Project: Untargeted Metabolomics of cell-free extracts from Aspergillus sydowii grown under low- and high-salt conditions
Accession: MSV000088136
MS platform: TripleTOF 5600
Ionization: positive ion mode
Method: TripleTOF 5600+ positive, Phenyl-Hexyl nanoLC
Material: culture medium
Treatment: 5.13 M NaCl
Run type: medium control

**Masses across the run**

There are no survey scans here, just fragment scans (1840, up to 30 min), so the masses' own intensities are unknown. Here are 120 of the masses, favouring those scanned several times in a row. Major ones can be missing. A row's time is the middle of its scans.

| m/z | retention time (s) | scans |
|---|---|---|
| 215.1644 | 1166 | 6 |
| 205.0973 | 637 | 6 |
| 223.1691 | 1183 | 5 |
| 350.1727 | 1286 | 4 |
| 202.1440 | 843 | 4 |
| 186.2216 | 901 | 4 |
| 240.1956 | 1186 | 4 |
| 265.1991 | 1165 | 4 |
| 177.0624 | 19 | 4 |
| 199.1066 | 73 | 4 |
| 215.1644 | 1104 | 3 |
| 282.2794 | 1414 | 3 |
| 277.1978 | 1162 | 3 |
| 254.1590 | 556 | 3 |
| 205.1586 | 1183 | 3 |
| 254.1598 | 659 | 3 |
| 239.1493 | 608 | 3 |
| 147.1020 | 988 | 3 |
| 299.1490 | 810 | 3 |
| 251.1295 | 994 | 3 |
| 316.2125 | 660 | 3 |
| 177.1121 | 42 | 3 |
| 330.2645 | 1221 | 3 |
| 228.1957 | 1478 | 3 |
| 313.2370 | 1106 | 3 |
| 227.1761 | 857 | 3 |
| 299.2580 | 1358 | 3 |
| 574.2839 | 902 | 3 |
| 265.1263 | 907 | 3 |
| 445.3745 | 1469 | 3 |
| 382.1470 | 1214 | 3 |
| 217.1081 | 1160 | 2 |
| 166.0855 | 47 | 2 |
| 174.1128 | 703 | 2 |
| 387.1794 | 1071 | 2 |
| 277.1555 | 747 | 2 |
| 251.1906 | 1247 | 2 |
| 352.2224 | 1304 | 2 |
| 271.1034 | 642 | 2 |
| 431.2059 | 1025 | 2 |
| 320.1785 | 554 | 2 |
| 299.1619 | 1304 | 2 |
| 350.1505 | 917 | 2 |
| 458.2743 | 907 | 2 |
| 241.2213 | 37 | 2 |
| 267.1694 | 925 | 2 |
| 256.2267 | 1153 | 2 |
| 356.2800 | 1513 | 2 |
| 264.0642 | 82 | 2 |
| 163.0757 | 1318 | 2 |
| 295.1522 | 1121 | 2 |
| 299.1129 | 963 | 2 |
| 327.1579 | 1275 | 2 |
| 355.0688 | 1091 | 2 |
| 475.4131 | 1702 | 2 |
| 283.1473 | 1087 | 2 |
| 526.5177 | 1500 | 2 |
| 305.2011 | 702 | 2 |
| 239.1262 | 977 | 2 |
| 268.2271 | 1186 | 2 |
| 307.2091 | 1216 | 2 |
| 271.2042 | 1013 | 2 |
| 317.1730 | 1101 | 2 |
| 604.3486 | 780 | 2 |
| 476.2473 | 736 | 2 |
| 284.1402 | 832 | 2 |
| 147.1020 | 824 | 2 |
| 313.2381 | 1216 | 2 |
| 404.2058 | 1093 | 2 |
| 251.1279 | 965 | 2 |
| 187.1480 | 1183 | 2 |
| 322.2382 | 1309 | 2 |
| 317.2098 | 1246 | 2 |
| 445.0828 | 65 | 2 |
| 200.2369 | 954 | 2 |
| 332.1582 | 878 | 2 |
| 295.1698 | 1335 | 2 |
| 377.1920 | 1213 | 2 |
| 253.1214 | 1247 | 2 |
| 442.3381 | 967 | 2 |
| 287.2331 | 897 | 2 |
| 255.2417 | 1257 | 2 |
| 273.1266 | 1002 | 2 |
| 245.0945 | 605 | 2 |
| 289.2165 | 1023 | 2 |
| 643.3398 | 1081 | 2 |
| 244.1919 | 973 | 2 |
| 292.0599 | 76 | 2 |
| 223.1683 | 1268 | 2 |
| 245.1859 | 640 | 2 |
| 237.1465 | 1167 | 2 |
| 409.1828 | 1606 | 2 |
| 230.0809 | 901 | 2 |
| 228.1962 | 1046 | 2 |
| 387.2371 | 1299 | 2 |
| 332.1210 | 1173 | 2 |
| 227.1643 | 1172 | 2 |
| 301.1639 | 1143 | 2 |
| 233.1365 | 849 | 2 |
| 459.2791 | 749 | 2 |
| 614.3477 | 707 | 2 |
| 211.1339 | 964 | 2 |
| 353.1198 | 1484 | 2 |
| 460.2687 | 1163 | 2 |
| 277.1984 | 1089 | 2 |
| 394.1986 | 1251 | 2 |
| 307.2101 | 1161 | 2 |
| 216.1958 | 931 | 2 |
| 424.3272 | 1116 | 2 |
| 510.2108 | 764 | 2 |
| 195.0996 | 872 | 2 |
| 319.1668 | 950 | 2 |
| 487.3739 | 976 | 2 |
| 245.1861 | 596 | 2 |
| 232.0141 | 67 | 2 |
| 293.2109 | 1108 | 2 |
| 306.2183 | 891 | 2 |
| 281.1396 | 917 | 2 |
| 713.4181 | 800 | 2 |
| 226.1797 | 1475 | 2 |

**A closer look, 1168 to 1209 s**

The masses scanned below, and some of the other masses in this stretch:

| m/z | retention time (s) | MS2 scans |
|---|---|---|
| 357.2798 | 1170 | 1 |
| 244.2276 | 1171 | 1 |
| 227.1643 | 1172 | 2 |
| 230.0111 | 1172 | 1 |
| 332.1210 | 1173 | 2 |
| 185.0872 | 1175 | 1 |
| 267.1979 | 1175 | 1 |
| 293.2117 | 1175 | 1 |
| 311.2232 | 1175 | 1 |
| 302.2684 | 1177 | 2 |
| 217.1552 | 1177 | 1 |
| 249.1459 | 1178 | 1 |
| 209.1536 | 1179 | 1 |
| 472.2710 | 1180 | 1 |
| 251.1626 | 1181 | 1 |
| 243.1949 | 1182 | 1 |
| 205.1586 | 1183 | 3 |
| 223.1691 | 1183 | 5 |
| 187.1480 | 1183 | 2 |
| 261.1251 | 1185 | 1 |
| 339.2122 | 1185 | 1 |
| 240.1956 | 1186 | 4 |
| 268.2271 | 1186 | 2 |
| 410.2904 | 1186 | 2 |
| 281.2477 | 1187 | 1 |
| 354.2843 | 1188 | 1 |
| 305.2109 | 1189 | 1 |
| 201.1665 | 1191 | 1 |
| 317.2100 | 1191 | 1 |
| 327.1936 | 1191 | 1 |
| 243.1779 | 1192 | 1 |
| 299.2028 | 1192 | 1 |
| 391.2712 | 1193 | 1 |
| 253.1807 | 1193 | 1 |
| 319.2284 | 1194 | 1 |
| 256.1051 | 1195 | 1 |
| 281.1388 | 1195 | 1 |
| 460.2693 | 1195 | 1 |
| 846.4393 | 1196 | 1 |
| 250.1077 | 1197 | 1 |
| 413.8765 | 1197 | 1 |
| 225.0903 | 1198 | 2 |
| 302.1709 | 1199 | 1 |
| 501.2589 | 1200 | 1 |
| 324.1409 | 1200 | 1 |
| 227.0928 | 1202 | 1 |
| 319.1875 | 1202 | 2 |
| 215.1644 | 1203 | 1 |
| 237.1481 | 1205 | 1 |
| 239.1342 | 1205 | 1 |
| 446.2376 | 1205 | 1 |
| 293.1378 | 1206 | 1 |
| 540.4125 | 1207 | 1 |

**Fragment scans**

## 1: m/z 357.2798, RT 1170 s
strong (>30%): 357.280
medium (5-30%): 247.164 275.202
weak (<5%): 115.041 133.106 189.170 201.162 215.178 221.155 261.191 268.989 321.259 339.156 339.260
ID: Tentative composition C24H37O2+.

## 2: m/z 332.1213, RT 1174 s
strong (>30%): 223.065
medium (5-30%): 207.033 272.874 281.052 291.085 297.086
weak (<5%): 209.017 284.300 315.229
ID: Likely siloxane background ion. (p = 0.95)

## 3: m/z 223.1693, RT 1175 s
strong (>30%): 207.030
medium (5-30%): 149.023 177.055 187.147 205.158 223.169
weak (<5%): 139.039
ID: C14H23O2+; most likely C14H22O2 as [M+H]+. No structure assigned.

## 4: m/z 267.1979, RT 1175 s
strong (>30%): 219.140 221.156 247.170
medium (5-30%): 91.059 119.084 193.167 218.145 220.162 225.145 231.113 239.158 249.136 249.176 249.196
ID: Precursor loses C2H6O to 221.156. Tentative formulas, best first: C16H27O3+, score 0.16. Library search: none.

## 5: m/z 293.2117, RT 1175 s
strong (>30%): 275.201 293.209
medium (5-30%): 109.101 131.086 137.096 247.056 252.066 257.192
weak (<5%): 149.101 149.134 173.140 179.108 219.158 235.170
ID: Composition C18H29O3+; not identified further. (p = 0.98).
Peak assignments: 293.209: C18H29O3+ precursor | 275.201: C18H27O2+ loss of H2O | 257.192: C18H25O+ loss of 2 H2O | 235.170: C15H23O2+ loss of C3H6O | 179.108: C11H15O2+ | 149.134: C11H17+ | 137.096: C9H13O+ | 131.086: C10H11+ | 109.101: C8H13+

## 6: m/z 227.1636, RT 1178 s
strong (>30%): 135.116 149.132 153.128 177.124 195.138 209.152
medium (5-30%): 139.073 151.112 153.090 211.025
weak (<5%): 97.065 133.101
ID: Composition C13H23O3+; not identified further. (p = 1.00).
Peak assignments: 195.138: C12H19O2+ loss of CH4O | 153.128: C10H17O+ loss of C3H6O2 | 151.112: C10H15O+ loss of C3H8O2 | 149.132: C11H17+ loss of C2H6O3 | 135.116: C10H15+ loss of C3H8O3 | 133.101: C10H13+ | 97.065: C6H9O+

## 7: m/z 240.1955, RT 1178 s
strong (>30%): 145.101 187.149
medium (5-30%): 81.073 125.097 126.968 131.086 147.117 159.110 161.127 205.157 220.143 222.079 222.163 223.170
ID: Comes out with scan 3, and the two masses fit one molecule, C14H22O2, as [M+H]+ there and [M+NH4]+ here. The ion is then C14H26NO2+.
Peak assignments: 223.170: C14H23O2+ loss of NH3 | 205.157: C14H21O+ loss of H2O + NH3 | 187.149: C14H19+ loss of 2 H2O + NH3 | 147.117: C11H15+ | 145.101: C11H13+ | 131.086: C10H11+ | 125.097: C8H13O+
Candidates for C14H22O2 [M+NH4]+, with the chance of each: Rishitin, C=C(C)C1CCC2=C(C1)C(C)C(O)C(O)C2 (0.18) | not listed (0.82)

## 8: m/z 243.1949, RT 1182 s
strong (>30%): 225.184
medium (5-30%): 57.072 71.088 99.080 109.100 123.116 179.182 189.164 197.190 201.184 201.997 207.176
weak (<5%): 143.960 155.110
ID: C14H27O3+; most likely C14H26O3 as [M+H]+. No structure assigned. (p = 0.90). Class: Fatty Acyls.
Peak assignments: 225.184: C14H25O2+ loss of H2O | 207.176: C14H23O+ loss of 2 H2O | 201.184: C12H25O2+ loss of C2H2O | 197.190: C13H25O+ loss of CH2O2 | 189.164: C14H21+ loss of 3 H2O | 123.116: C9H15+ | 109.100: C8H13+ | 99.080: C6H11O+

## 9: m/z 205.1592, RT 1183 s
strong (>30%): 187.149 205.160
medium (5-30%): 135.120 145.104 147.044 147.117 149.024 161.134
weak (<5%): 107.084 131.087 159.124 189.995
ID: Comes out with scan 3, and the two masses fit one molecule, C14H22O2, as [M+H]+ there and [M+H-H2O]+ here. The ion is then C14H21O+.
Peak assignments: 205.160: C14H21O+ precursor | 187.149: C14H19+ loss of H2O | 161.134: C12H17+ loss of C2H4O | 147.117: C11H15+ loss of C3H6O | 131.087: C10H11+ loss of C4H10O

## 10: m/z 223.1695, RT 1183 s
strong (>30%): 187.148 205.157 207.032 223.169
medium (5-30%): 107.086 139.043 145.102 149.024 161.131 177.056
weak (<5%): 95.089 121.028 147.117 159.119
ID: C14H23O2+; most likely C14H22O2 as [M+H]+. No structure assigned. (p = 0.86).
Peak assignments: 223.169: C14H23O2+ precursor | 205.157: C14H21O+ loss of H2O | 187.148: C14H19+ loss of 2 H2O | 161.131: C12H17+ loss of C2H6O2 | 159.119: C12H15+ | 147.117: C11H15+ loss of C3H8O2 | 145.102: C11H13+ | 107.086: C8H11+

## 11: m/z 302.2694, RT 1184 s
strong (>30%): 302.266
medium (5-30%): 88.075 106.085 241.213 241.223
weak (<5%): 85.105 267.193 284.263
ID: Low-mass fragments fit 106.085 C4H12NO2+, 88.075 C4H10NO+. No confident formula. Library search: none.

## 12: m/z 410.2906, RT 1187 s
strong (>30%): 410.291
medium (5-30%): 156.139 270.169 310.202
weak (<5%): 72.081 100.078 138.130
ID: Tentative composition C23H40NO5+. (p = 0.58).
Peak assignments: 410.291: C23H40NO5+ precursor | 310.202: C17H28NO4+ | 270.169: C14H24NO4+ | 156.139: C9H18NO+ | 72.081: C4H10N+

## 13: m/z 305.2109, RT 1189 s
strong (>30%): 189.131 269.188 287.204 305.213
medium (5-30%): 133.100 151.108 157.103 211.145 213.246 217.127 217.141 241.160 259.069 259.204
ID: Composition C19H29O3+; not identified further.

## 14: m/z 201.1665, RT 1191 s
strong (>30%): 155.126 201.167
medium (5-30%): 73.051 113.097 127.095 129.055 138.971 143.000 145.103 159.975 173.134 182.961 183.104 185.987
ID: Precursor loses C2H6O to 155.126. Low-mass fragments fit 173.134 C13H17+. No confident formula. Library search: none.

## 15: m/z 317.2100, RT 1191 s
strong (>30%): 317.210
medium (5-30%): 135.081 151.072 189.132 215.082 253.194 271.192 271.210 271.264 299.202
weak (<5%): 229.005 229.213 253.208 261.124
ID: Tentative composition C20H29O3+. A better scan would help confirm this.

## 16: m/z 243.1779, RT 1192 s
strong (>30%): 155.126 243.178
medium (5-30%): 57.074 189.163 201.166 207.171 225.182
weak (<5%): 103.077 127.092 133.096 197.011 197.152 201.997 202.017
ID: Low-mass fragments fit 133.096 C5H13N2O2+. No confident formula. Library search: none.

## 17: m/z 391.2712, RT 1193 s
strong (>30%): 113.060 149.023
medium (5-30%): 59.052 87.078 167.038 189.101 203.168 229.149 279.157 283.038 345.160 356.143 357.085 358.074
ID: Tentative formulas, best first: C21H35N4O3+, score 0.13. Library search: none.

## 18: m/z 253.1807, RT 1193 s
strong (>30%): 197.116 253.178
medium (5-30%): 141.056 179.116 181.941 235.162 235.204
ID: Tentative formulas, best first: C15H25O3+, score 0.61. If right, neutral C15H24O3, [M+H]+. If C15H25O3+: peaks explained: 197.116 C11H17O3+, 141.056 C7H9O3+. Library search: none.

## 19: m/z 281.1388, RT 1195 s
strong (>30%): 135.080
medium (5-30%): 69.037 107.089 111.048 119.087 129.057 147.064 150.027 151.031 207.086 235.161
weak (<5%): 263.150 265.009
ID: Composition C15H21O5+; not identified further. A better scan would help confirm this. (p = 0.94).
Peak assignments: 135.080: C9H11O+ | 119.087: C9H11+

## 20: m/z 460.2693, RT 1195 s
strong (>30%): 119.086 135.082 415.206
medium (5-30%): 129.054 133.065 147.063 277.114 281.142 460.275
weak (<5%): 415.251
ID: Tentative composition C26H38NO6+. (p = 0.59).
Peak assignments: 460.275: C26H38NO6+ precursor | 415.251: C25H35O5+ loss of CH3NO | 135.082: C9H11O+ | 133.065: C9H9O+ | 129.054: C6H9O3+ | 119.086: C9H11+

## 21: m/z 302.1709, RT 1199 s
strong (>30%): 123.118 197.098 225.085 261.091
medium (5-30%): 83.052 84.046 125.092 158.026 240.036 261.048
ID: Low-mass fragments fit 123.118 C9H15+, 84.046 C4H6NO+. No confident formula. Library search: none.

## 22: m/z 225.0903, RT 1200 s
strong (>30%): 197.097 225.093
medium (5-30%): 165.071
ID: Composition C15H13O2+; not identified further. (p = 1.00).
Peak assignments: 225.093: C15H13O2+ precursor | 197.097: C14H13O+ loss of CO | 165.071: C13H9+ loss of C2H4O2
Candidates for C15H14O3 [M+H-H2O]+, with the chance of each: methyl 2-hydroxy-2,2-diphenylacetate, COC(=O)C(O)(c1ccccc1)c1ccccc1 (0.49) | not listed (0.51)

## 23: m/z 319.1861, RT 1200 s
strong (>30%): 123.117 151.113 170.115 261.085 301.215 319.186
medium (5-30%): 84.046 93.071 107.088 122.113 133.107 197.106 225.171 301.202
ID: Composition C14H27N2O6+; not identified further. This ion alone may not settle the call.

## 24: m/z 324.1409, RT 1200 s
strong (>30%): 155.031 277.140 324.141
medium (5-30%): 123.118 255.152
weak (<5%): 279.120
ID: C14H23NNaO6+; most likely C14H23NO6 as [M+Na]+. No structure assigned.

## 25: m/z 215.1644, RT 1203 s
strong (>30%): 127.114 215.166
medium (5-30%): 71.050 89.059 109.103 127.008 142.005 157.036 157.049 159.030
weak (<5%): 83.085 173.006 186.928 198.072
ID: Tentative composition C12H23O3+. A better scan would help confirm this. Some main peaks are unassigned, so the spectrum may be mixed.

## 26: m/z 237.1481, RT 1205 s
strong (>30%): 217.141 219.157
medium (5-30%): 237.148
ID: Composition C12H22NaO3+; not identified further. This ion alone may not settle the call. Some main peaks are unassigned, so the spectrum may be mixed.

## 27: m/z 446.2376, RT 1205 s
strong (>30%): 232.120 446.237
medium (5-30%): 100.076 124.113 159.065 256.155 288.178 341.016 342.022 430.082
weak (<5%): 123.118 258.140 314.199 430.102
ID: Low-mass fragments fit 124.113 C8H14N+, 123.118 C9H15+. No confident formula. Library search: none.

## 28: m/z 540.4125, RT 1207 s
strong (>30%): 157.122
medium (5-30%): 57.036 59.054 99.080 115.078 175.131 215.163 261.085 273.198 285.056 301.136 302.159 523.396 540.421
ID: Composition C27H58NO9+; not identified further. A better scan would help confirm this. (p = 0.91).
Peak assignments: 215.163: C12H23O3+ | 157.122: C9H17O2+ | 99.080: C6H11O+

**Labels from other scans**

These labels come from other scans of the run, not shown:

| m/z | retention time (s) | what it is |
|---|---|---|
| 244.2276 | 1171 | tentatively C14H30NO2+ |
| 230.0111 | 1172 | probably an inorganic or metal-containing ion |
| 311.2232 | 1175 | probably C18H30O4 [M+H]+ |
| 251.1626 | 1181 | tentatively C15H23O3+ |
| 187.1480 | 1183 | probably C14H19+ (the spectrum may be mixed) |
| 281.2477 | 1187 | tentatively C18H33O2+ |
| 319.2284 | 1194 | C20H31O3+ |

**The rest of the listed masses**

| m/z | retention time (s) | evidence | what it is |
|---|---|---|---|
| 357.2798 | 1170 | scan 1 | tentatively C24H37O2+ |
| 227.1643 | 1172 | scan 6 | C13H23O3+ |
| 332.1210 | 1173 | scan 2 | probably a siloxane background ion |
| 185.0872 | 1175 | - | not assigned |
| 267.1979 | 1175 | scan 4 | not assigned |
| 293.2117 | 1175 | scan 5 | C18H29O3+ |
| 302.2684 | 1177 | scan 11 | not assigned |
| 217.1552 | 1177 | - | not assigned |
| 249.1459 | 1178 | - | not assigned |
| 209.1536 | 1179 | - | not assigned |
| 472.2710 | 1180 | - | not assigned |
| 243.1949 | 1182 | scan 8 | probably C14H26O3 [M+H]+ |
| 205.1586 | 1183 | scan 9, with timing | probably [M+H-H2O]+ of the molecule that gives 223.1691 (C14H22O2) |
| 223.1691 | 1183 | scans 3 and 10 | probably C14H22O2 [M+H]+ |
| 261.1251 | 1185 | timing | probably [M+K]+ of the molecule that gives 223.1691 (C14H22O2) |
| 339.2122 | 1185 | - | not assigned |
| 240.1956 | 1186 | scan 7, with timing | probably [M+NH4]+ of the molecule that gives 223.1691 (C14H22O2) |
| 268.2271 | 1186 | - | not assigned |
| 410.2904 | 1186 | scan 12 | tentatively C23H40NO5+ |
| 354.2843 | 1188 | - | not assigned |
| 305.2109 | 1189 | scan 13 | probably C19H29O3+ |
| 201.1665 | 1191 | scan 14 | not assigned |
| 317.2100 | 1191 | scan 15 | tentatively C20H29O3+ |
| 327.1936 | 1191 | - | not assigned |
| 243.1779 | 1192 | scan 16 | not assigned |
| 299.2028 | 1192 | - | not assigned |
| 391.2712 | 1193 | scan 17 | not assigned |
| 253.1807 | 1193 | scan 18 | not assigned |
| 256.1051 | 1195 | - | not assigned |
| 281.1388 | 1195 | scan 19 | probably C15H21O5+ |
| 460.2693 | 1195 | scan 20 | tentatively C26H38NO6+ |
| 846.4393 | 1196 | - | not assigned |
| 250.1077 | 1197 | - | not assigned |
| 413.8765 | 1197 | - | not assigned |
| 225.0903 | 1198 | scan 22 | C15H13O2+ |
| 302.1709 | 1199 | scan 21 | not assigned |
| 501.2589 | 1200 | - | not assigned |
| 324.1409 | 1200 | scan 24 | probably C14H23NO6 [M+Na]+ |
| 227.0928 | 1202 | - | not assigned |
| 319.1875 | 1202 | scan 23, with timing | probably [M+NH4]+ of the molecule that gives 324.1409 (C14H23NO6) |
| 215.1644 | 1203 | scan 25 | tentatively C12H23O3+ (the spectrum may be mixed) |
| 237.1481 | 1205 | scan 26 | probably C12H22NaO3+ (the spectrum may be mixed) |
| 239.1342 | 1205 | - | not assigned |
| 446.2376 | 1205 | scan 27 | not assigned |
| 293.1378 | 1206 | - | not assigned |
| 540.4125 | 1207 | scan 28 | probably C27H58NO9+ |

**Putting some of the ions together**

- At 1183 s, 4 masses probably come from one molecule, C14H22O2: 223.1691 [M+H]+, 240.1956 [M+NH4]+, 261.1251 [M+K]+ and 205.1586 [M+H-H2O]+.
- At 1200 s, 2 masses probably come from one molecule, C14H23NO6: 324.1409 [M+Na]+ and 319.1875 [M+NH4]+.